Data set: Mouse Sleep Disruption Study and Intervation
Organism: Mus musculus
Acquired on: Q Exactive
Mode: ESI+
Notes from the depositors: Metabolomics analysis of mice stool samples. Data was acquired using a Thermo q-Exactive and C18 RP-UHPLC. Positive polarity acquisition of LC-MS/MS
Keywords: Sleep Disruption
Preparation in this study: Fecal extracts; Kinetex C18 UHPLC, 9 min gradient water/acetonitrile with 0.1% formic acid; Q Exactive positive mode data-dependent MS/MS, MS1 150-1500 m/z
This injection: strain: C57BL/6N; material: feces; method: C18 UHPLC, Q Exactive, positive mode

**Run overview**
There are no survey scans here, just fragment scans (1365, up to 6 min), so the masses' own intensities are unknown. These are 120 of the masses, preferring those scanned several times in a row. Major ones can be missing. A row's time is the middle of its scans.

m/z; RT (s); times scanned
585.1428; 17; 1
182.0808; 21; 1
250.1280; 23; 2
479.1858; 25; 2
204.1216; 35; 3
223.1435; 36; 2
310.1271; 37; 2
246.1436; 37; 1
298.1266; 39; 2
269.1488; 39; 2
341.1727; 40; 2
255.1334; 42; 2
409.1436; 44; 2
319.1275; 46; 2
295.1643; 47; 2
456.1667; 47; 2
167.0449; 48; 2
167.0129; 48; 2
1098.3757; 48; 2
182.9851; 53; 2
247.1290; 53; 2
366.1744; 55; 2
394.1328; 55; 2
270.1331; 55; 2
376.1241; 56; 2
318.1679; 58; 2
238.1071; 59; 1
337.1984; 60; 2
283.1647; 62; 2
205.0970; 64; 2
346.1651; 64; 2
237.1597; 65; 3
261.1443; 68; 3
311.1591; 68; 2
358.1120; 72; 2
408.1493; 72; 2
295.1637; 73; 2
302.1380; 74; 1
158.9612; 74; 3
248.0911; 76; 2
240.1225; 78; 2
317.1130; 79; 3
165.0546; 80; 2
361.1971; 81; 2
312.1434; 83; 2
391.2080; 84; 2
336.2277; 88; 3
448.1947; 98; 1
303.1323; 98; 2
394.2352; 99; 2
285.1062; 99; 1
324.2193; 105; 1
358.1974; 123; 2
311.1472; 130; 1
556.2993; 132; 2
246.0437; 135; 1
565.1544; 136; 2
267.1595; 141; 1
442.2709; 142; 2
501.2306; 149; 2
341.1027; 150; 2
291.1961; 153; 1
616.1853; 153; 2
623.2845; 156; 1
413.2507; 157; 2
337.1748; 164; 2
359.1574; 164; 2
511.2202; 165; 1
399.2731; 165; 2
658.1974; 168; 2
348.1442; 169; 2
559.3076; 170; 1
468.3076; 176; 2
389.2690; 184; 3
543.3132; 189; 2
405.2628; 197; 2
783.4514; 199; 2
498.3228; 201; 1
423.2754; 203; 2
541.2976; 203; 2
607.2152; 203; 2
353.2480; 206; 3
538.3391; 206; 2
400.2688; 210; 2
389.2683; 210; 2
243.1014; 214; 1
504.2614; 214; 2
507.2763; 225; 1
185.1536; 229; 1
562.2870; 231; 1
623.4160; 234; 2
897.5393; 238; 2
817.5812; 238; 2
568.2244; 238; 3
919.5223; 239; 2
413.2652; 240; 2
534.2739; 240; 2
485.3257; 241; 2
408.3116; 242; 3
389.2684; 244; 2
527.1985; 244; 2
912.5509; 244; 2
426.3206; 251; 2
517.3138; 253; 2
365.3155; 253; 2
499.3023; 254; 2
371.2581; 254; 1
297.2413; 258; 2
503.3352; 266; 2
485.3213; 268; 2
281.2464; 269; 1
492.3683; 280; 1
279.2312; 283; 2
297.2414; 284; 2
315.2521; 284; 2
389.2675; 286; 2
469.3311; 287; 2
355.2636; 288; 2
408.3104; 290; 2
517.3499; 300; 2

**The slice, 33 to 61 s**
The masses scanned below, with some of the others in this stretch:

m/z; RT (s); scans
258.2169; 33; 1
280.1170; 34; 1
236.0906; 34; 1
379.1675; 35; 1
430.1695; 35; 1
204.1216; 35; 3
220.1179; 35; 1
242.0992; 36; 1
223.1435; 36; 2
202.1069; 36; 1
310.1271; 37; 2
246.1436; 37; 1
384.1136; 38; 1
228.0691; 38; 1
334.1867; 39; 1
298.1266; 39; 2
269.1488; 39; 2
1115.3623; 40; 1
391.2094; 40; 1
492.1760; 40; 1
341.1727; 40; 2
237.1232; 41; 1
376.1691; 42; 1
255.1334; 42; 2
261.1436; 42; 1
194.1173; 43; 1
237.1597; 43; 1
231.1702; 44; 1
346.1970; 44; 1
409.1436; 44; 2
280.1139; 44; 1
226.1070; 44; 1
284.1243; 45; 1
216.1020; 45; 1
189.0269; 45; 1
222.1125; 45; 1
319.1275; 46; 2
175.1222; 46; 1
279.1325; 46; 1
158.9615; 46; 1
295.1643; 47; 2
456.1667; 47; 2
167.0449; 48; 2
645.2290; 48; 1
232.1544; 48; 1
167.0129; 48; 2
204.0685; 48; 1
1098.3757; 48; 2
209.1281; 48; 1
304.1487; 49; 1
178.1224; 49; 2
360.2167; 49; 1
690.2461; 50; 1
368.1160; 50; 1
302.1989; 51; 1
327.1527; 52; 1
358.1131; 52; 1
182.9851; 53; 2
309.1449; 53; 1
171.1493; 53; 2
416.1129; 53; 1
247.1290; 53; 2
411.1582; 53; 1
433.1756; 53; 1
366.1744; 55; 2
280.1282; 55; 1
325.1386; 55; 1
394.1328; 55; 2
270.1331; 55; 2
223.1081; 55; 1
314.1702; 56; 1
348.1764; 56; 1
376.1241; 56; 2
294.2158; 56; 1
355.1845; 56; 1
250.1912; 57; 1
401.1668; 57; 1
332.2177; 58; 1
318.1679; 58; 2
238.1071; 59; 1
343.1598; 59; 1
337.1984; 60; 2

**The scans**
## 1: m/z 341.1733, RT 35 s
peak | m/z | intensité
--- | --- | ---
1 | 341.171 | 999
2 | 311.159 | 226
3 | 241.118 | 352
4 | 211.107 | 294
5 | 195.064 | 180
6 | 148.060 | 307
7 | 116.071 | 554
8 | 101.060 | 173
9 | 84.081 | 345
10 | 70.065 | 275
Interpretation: Small ions: 116.071 C5H10NO2+, 84.081 C5H10N+, 70.065 C4H8N+. No formula scored well. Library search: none.

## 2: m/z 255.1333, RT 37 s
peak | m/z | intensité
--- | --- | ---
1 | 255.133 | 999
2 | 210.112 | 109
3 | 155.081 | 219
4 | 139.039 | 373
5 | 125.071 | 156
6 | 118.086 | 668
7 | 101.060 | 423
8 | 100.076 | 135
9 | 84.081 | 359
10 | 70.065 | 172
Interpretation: Tentative composition C12H19N2O4+.
Assigned peaks: 255.133 C12H19N2O4+ (precursor) | 210.112 C11H16NO3+ | 155.081 C7H11N2O2+ | 139.039 C7H7O3+ | 125.071 C6H9N2O+ | 118.086 C5H12NO2+ | 101.060 C5H9O2+ | 100.076 C5H10NO+ | 84.081 C5H10N+ | 70.065 C4H8N+

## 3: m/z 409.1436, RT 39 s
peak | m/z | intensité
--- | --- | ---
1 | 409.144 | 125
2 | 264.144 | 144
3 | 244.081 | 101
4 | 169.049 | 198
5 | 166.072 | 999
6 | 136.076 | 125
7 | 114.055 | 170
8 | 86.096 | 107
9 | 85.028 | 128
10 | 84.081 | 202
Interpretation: Small ions: 114.055 C5H8NO2+, 86.096 C5H12N+, 85.028 C4H5O2+, 84.081 C5H10N+. No formula scored well. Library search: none.

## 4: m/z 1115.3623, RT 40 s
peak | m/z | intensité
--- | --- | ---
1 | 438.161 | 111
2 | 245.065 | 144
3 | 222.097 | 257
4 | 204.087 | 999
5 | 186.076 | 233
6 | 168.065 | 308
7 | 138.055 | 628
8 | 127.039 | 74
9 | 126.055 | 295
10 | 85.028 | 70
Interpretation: Small ions: 85.028 C4H5O2+. No formula scored well. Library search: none.

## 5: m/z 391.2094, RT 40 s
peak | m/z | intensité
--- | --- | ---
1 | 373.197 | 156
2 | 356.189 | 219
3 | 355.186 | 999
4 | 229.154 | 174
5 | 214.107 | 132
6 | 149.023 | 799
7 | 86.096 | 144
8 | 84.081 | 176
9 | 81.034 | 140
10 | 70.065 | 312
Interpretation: C17H31N2O8+; most likely C17H30N2O8 as [M+H]+. No structure assigned.
Assigned peaks: 373.197 C17H29N2O7+ | 355.186 C17H27N2O6+ | 229.154 C11H21N2O3+ | 214.107 C10H16NO4+ | 149.023 C8H5O3+ | 86.096 C5H12N+ | 84.081 C5H10N+ | 81.034 C5H5O+ | 70.065 C4H8N+

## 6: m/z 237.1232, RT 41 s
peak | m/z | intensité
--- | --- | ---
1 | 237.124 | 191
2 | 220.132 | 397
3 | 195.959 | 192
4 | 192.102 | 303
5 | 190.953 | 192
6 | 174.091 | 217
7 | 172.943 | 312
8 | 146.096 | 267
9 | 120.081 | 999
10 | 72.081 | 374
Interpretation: Ion formula C12H17N2O3+; adduct and structure open.
Assigned peaks: 237.124 C12H17N2O3+ (precursor) | 192.102 C11H14NO2+ | 174.091 C11H12NO+ | 146.096 C10H12N+ | 120.081 C8H10N+ | 72.081 C4H10N+

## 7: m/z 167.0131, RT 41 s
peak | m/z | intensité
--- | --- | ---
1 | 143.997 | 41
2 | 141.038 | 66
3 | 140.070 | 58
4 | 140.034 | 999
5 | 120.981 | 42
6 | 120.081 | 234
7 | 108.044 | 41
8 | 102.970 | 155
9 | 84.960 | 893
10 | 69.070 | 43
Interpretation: Reads as inorganic or metal-containing ion. This scan alone may not settle the call.

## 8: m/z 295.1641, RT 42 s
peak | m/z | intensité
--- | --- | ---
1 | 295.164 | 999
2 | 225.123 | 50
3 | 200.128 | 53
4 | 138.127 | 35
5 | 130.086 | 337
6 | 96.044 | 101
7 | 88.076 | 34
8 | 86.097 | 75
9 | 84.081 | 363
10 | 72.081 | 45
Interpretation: Ion formula C15H23N2O4+; adduct and structure open.
Assigned peaks: 295.164 C15H23N2O4+ (precursor) | 225.123 C11H17N2O3+ | 200.128 C10H18NO3+ | 138.127 C9H16N+ | 130.086 C6H12NO2+ | 96.044 C5H6NO+ | 88.076 C4H10NO+ | 86.097 C5H12N+ | 84.081 C5H10N+ | 72.081 C4H10N+

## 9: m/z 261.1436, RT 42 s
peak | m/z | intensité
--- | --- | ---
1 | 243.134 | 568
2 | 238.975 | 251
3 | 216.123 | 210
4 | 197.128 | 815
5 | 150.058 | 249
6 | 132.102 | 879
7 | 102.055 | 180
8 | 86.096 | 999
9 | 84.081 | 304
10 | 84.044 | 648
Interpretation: C11H21N2O5+; most likely C11H20N2O5 as [M+H]+. No structure assigned.
Possible structures for C11H20N2O5 [M+H]+ (probability): Glu-Leu, CC(C)CC(NC(=O)C(N)CCC(=O)O)C(=O)O, p=19% | glutamylisoleucine, CCC(C)C(NC(=O)C(N)CCC(=O)O)C(=O)O, p=10% | none of these, p=71%
Assigned peaks: 243.134 C11H19N2O4+ | 216.123 C10H18NO4+ | 197.128 C10H17N2O2+ | 132.102 C6H14NO2+ | 102.055 C4H8NO2+ | 86.096 C5H12N+ | 84.081 C5H10N+ | 84.044 C4H6NO+

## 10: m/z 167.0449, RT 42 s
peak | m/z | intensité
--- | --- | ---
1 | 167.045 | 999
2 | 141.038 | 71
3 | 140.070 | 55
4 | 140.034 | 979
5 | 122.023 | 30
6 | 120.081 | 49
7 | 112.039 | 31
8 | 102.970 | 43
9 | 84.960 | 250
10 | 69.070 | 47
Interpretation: C7H7N2O3+; most likely C7H6N2O3 as [M+H]+. No structure assigned.
Possible structures for C7H6N2O3 [M+H]+ (probability): 6-carbamoylpyridine-2-carboxylic acid, NC(=O)c1cccc(C(=O)O)n1, p=12% | 2-carbamoylpyridine-4-carboxylic acid, NC(=O)c1cc(C(=O)O)ccn1, p=8% | none of these, p=80%
Assigned peaks: 167.045 C7H7N2O3+ (precursor) | 140.034 C6H6NO3+

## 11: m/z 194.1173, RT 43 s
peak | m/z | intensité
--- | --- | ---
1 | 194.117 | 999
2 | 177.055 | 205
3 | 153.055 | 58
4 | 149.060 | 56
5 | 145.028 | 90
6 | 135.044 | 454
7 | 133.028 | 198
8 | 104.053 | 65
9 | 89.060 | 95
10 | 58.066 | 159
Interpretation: C11H16NO2+; most likely C11H15NO2 as [M+H]+. No structure assigned.
Assigned peaks: 194.117 C11H16NO2+ (precursor) | 149.060 C9H9O2+ | 135.044 C8H7O2+ | 58.066 C3H8N+

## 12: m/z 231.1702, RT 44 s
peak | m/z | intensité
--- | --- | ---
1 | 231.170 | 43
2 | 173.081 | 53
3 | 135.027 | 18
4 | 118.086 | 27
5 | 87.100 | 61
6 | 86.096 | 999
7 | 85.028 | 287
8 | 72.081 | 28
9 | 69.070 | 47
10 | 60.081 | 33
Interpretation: C11H23N2O3+; most likely C11H22N2O3 as [M+H]+. No structure assigned.
Possible structures for C11H22N2O3 [M+H]+ (probability): H-Ile-Val-OH, CCC(C)C(N)C(=O)NC(C(=O)O)C(C)C, p=11% | Leucylvaline, CC(C)CC(N)C(=O)NC(C(=O)O)C(C)C, p=5% | none of these, p=84%
Assigned peaks: 231.170 C11H23N2O3+ (precursor) | 86.096 C5H12N+ | 85.028 C4H5O2+ | 69.070 C5H9+

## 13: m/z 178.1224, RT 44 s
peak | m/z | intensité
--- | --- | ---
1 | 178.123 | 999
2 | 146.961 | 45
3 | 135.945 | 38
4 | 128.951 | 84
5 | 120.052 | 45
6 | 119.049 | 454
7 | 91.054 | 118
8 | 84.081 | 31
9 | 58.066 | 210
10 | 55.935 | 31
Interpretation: [M]+ of C11H16NO; a weak lead is trimethyl(phenacyl)azanium, C[N+](C)(C)CC(=O)c1ccccc1 or something close to it.
Possible structures for C11H16NO [M]+ (probability): trimethyl(phenacyl)azanium, C[N+](C)(C)CC(=O)c1ccccc1, p=44% | none of these, p=56%
Assigned peaks: 178.123 C11H16NO+ (precursor) | 119.049 C8H7O+ | 91.054 C7H7+ | 84.081 C5H10N+ | 58.066 C3H8N+

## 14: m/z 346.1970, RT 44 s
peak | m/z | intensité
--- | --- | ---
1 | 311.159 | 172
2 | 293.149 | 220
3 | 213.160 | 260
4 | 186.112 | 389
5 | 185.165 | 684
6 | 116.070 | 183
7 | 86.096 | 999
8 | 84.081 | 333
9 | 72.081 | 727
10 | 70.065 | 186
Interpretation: C15H28N3O6+; most likely C15H27N3O6 as [M+H]+. No structure assigned. Class: Polypeptides.
Possible structures for C15H27N3O6 [M+H]+ (probability): Val-Leu-Asp, CC(C)CC(NC(=O)C(N)C(C)C)C(=O)NC(CC(=O)O)C(=O)O, p=7% | Val-Ile-Asp, CCC(C)C(NC(=O)C(N)C(C)C)C(=O)NC(CC(=O)O)C(=O)O, p=4% | none of these, p=89%
Assigned peaks: 311.159 C15H23N2O5+ | 293.149 C15H21N2O4+ | 213.160 C11H21N2O2+ | 186.112 C9H16NO3+ | 185.165 C10H21N2O+ | 116.070 C5H10NO2+ | 86.096 C5H12N+ | 84.081 C5H10N+ | 72.081 C4H10N+ | 70.065 C4H8N+

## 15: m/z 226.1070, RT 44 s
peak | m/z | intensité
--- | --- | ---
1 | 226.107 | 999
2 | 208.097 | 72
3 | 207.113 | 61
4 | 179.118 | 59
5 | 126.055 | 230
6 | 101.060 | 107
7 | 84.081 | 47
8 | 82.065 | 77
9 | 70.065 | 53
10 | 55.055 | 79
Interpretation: C11H16NO4+; most likely C11H15NO4 as [M+H]+. No structure assigned.
Possible structures for C11H15NO4 [M+H]+ (probability): 5-(3-hydroxy-2-methyl-4-oxo-1-pyridinyl)pentanoic acid, Cc1c(O)c(=O)ccn1CCCCC(=O)O, p=17% | Cc1cc(O)cc(=O)n1CCCCC(=O)O (in silico), p=6% | none of these, p=77%
Assigned peaks: 226.107 C11H16NO4+ (precursor) | 208.097 C11H14NO3+ | 126.055 C6H8NO2+ | 101.060 C5H9O2+ | 84.081 C5H10N+ | 82.065 C5H8N+ | 70.065 C4H8N+ | 55.055 C4H7+

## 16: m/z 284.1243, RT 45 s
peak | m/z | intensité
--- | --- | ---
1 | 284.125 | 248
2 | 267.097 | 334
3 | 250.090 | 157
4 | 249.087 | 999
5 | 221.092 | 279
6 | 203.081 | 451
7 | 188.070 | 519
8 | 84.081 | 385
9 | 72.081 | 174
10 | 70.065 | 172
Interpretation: Ion formula C12H18N3O5+; adduct and structure open.
Assigned peaks: 284.125 C12H18N3O5+ (precursor) | 267.097 C12H15N2O5+ | 249.087 C12H13N2O4+ | 221.092 C11H13N2O3+ | 203.081 C11H11N2O2+ | 188.070 C11H10NO2+ | 84.081 C5H10N+ | 72.081 C4H10N+ | 70.065 C4H8N+

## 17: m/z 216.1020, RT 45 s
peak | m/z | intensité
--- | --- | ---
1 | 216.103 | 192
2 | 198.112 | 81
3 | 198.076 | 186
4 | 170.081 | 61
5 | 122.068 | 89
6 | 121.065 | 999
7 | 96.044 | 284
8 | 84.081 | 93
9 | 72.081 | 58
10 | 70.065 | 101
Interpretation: Ion formula C13H14NO2+; adduct and structure open.
Assigned peaks: 216.103 C13H14NO2+ (precursor) | 121.065 C8H9O+ | 96.044 C5H6NO+ | 84.081 C5H10N+ | 70.065 C4H8N+

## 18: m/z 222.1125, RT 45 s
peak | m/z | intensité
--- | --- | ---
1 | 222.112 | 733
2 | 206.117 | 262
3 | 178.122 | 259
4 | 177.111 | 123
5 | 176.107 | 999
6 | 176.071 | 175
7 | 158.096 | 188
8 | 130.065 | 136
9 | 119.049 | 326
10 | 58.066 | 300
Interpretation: Ion formula C12H16NO3+; adduct and structure open.
Assigned peaks: 222.112 C12H16NO3+ (precursor) | 178.122 C11H16NO+ | 176.107 C11H14NO+ | 176.071 C10H10NO2+ | 158.096 C11H12N+ | 130.065 C9H8N+ | 119.049 C8H7O+ | 58.066 C3H8N+

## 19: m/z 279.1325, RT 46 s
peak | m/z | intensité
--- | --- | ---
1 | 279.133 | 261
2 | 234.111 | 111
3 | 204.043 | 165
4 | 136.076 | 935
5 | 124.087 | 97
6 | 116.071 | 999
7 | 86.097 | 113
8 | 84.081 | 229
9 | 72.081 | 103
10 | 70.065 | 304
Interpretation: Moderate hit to tyrosyl-proline, NC(Cc1ccc(O)cc1)C(=O)N1CCCC1C(=O)O; C14H18N2O4 as [M+H]+. The formula is firmer than the structure.
Assigned peaks: 279.133 C14H19N2O4+ (precursor) | 136.076 C8H10NO+ | 116.071 C5H10NO2+ | 86.097 C5H12N+ | 84.081 C5H10N+ | 72.081 C4H10N+ | 70.065 C4H8N+

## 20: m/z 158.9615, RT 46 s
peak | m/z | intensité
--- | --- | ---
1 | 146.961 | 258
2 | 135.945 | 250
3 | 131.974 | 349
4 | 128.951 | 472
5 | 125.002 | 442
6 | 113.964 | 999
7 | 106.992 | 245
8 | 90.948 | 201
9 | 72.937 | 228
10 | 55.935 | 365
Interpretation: Reads as salt cluster ion.

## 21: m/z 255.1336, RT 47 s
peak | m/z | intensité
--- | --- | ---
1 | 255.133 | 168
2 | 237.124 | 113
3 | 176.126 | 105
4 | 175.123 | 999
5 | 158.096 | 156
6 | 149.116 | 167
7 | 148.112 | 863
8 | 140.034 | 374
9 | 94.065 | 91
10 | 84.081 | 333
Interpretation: [M+H]+ of C12H18N2O4; a weak lead is pyrraline, NC(CCCCn1c(C=O)ccc1CO)C(=O)O or something close to it.
Possible structures for C12H18N2O4 [M+H]+ (probability): pyrraline, NC(CCCCn1c(C=O)ccc1CO)C(=O)O, p=19% | none of these, p=81%
Assigned peaks: 255.133 C12H19N2O4+ (precursor) | 237.124 C12H17N2O3+ | 175.123 C11H15N2+ | 158.096 C11H12N+ | 148.112 C10H14N+ | 140.034 C6H6NO3+ | 94.065 C6H8N+ | 84.081 C5H10N+

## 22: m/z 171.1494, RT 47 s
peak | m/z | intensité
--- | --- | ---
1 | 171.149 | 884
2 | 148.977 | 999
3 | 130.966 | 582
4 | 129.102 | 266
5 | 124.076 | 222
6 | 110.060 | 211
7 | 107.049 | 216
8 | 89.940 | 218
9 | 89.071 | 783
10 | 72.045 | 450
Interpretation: Tentative composition C9H19N2O+. Much of the strong signal is not assigned to this ion.

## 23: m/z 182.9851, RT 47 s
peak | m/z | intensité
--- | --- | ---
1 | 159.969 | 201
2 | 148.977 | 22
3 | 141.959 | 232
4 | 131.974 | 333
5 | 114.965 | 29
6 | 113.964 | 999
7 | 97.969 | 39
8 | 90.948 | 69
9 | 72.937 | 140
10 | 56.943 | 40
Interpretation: Reads as inorganic or metal-containing ion.

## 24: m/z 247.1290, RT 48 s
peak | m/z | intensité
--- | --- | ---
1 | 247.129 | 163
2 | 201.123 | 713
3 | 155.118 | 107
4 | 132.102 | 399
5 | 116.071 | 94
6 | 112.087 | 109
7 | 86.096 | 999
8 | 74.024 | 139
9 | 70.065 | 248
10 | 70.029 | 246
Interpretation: C10H19N2O5+; most likely C10H18N2O5 as [M+H]+. No structure assigned.
Assigned peaks: 247.129 C10H19N2O5+ (precursor) | 201.123 C9H17N2O3+ | 155.118 C8H15N2O+ | 132.102 C6H14NO2+ | 116.071 C5H10NO2+ | 86.096 C5H12N+ | 74.024 C2H4NO2+ | 70.065 C4H8N+ | 70.029 C3H4NO+

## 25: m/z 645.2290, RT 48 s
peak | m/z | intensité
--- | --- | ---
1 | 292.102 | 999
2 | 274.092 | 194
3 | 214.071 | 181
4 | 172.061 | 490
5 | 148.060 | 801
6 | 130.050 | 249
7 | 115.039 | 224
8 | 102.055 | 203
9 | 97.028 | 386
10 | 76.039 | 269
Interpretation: Small ions: 130.050 C5H8NO3+, 115.039 C5H7O3+, 102.055 C4H8NO2+, 76.039 C2H6NO2+. Ranked ion formulas (unconfirmed): C31H37N2O13+ 0.10. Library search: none.

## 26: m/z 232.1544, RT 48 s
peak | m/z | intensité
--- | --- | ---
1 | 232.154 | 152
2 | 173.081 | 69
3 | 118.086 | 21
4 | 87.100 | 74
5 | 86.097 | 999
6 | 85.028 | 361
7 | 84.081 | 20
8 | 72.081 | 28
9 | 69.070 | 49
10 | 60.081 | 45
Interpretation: Ion formula C11H22NO4+; adduct and structure open.
Assigned peaks: 232.154 C11H22NO4+ (precursor) | 173.081 C8H13O4+ | 86.097 C5H12N+ | 85.028 C4H5O2+ | 69.070 C5H9+ | 60.081 C3H10N+

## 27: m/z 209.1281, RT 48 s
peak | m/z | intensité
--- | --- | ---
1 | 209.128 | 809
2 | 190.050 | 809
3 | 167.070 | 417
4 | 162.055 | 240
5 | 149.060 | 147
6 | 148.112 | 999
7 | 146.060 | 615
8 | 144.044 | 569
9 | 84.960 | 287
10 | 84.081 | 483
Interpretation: Ion formula C11H17N2O2+; adduct and structure open.
Assigned peaks: 209.128 C11H17N2O2+ (precursor) | 149.060 C9H9O2+ | 148.112 C10H14N+ | 146.060 C9H8NO+ | 84.081 C5H10N+

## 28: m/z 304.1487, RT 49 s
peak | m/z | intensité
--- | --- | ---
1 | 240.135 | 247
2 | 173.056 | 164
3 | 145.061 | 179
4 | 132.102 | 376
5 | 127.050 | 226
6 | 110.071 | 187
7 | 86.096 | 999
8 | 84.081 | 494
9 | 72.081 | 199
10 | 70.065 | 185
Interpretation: C12H22N3O6+; most likely C12H21N3O6 as [M+H]+. No structure assigned.
Assigned peaks: 240.135 C11H18N3O3+ | 173.056 C6H9N2O4+ | 145.061 C5H9N2O3+ | 132.102 C6H14NO2+ | 127.050 C5H7N2O2+ | 110.071 C5H8N3+ | 86.096 C5H12N+ | 84.081 C5H10N+ | 72.081 C4H10N+ | 70.065 C4H8N+

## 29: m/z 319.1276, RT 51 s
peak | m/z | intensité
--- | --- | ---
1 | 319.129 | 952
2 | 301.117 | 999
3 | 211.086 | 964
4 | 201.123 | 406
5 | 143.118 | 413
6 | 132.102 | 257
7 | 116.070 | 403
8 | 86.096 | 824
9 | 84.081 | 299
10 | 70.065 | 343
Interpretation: Reads as metal adduct ion.

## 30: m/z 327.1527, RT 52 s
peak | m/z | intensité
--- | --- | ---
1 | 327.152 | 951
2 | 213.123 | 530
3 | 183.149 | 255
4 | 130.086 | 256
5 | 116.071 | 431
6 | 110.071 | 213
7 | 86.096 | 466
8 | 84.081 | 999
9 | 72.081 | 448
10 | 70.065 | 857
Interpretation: Small ions: 116.071 C5H10NO2+, 86.096 C5H12N+, 84.081 C5H10N+, 72.081 C4H10N+, 70.065 C4H8N+. No formula scored well. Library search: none.

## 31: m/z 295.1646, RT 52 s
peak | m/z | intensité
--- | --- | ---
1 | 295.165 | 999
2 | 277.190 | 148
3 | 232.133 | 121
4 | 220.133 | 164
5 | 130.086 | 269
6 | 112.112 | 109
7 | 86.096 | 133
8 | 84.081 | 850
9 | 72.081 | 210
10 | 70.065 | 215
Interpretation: Tentative composition C15H23N2O4+.
Assigned peaks: 295.165 C15H23N2O4+ (precursor) | 232.133 C14H18NO2+ | 220.133 C13H18NO2+ | 130.086 C6H12NO2+ | 112.112 C7H14N+ | 86.096 C5H12N+ | 84.081 C5H10N+ | 72.081 C4H10N+ | 70.065 C4H8N+

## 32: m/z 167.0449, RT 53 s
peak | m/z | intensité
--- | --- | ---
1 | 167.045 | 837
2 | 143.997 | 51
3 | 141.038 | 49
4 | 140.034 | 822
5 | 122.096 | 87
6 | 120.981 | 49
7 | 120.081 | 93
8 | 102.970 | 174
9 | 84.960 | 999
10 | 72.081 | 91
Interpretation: Ion formula C7H7N2O3+; adduct and structure open. This scan alone may not settle the call.

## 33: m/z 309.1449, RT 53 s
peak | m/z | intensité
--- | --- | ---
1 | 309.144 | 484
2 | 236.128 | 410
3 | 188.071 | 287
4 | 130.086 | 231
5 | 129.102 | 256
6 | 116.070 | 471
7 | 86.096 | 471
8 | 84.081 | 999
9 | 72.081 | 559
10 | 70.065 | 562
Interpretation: Formula C15H20N2O5 ([M+H]+), rings plus double bonds: 7. No structure assigned.
Assigned peaks: 309.144 C15H21N2O5+ (precursor) | 236.128 C13H18NO3+ | 188.071 C11H10NO2+ | 130.086 C6H12NO2+ | 129.102 C6H13N2O+ | 116.070 C5H10NO2+ | 86.096 C5H12N+ | 84.081 C5H10N+ | 72.081 C4H10N+ | 70.065 C4H8N+

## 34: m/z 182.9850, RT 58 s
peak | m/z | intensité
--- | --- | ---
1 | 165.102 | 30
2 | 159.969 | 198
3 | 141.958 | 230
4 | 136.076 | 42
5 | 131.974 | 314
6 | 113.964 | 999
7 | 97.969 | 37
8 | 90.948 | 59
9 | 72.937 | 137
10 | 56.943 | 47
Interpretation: Reads as inorganic or metal-containing ion.

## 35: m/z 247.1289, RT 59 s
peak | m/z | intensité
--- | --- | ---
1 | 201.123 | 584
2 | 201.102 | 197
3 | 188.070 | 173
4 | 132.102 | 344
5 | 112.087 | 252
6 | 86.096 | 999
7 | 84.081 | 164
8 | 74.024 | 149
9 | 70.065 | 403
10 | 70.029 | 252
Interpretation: C10H19N2O5+; most likely C10H18N2O5 as [M+H]+. No structure assigned.
Assigned peaks: 201.123 C9H17N2O3+ | 132.102 C6H14NO2+ | 86.096 C5H12N+ | 84.081 C5H10N+ | 74.024 C2H4NO2+ | 70.065 C4H8N+ | 70.029 C3H4NO+

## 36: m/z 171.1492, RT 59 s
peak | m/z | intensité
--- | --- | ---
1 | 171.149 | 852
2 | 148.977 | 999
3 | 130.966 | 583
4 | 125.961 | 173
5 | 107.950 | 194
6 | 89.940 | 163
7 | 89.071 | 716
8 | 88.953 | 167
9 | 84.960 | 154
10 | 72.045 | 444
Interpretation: C9H19N2O+; most likely C9H18N2O as [M+H]+. No structure assigned. Much of the strong signal is not assigned to this ion.

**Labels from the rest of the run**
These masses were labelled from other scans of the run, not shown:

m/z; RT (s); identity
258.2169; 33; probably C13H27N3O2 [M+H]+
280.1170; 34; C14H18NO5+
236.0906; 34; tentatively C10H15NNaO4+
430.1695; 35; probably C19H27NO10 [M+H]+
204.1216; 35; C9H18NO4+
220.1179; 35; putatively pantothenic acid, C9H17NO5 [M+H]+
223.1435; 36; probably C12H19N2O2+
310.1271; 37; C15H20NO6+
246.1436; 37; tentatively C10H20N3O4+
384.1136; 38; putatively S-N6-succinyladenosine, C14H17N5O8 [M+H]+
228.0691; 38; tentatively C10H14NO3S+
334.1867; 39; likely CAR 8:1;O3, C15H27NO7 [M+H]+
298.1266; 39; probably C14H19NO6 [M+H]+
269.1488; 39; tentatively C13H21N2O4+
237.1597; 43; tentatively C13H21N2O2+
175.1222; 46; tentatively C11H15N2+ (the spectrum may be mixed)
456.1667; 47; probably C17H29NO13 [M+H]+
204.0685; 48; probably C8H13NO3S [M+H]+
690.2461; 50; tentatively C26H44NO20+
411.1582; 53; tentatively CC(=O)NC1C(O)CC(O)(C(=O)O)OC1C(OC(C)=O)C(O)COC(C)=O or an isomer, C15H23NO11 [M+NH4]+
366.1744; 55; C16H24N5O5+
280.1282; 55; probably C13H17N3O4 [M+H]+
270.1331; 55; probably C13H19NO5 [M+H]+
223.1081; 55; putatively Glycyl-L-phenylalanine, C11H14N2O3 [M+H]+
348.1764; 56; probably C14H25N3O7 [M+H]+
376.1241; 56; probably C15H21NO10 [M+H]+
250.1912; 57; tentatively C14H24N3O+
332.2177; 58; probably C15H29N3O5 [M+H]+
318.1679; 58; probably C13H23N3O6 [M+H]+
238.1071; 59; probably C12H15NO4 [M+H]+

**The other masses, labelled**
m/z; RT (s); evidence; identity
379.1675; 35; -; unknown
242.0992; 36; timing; probably [M+Na]+ of the molecule that gives 220.1179 (putatively pantothenic acid)
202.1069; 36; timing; probably [M+H-H2O]+ of the molecule that gives 220.1179 (putatively pantothenic acid)
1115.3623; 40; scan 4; unknown
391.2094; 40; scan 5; probably C17H30N2O8 [M+H]+
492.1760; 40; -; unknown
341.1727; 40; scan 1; unknown
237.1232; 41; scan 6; C12H17N2O3+
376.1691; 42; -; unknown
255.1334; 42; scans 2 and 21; tentatively pyrraline or an isomer, C12H18N2O4 [M+H]+
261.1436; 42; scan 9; probably C11H20N2O5 [M+H]+
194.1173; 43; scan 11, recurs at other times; probably C11H15NO2 [M+H]+ (perhaps background, or a peak's tail)
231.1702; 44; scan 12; probably C11H22N2O3 [M+H]+
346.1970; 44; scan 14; probably C15H27N3O6 [M+H]+
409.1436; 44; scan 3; unknown
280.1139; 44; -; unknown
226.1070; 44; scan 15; probably C11H15NO4 [M+H]+
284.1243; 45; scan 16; C12H18N3O5+
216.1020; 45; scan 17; C13H14NO2+
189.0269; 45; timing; probably [M+Na]+ of the molecule that gives 167.0449 (C7H6N2O3)
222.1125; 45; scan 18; C12H16NO3+
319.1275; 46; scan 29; probably a metal adduct ion
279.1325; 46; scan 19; tentatively tyrosyl-proline or an isomer, C14H18N2O4 [M+H]+
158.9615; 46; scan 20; probably a salt cluster ion
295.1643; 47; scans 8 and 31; C15H23N2O4+
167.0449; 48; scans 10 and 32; probably C7H6N2O3 [M+H]+
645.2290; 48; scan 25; unknown
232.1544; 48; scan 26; C11H22NO4+
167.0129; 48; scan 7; probably an inorganic or metal-containing ion
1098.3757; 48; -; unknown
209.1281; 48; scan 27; C11H17N2O2+
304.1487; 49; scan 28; probably C12H21N3O6 [M+H]+
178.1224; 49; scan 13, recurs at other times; tentatively trimethyl(phenacyl)azanium or an isomer, C11H16NO [M]+ (perhaps background, or a peak's tail)
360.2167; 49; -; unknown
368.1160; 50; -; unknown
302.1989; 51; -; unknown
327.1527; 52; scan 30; unknown
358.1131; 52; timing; probably [M+H-2H2O]+ of the molecule that gives 411.1582 (C15H23NO11)
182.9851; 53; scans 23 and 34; probably an inorganic or metal-containing ion
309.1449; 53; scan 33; probably C15H20N2O5 [M+H]+
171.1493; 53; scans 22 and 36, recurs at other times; probably C9H18N2O [M+H]+ (the spectrum may be mixed) (perhaps background, or a peak's tail)
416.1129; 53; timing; probably [M+Na]+ of the molecule that gives 411.1582 (C15H23NO11)
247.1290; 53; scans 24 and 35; probably C10H18N2O5 [M+H]+
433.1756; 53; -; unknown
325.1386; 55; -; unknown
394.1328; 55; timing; probably [M+H]+ of the molecule that gives 411.1582 (C15H23NO11)
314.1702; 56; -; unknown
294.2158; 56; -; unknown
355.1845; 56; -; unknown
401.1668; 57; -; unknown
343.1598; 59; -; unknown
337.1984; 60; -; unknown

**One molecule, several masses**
- At 35 s, 3 masses probably come from one molecule, putatively pantothenic acid (C9H17NO5): 220.1179 [M+H]+, 242.0992 [M+Na]+ and 202.1069 [M+H-H2O]+.
- At 48 s, 2 masses probably come from one molecule, C7H6N2O3: 167.0449 [M+H]+ and 189.0269 [M+Na]+.
- At 53 s, 4 masses probably come from one molecule, tentatively CC(=O)NC1C(O)CC(O)(C(=O)O)OC1C(OC(C)=O)C(O)COC(C)=O or an isomer (C15H23NO11): 411.1582 [M+NH4]+, 394.1328 [M+H]+, 416.1129 [M+Na]+ and 358.1131 [M+H-2H2O]+.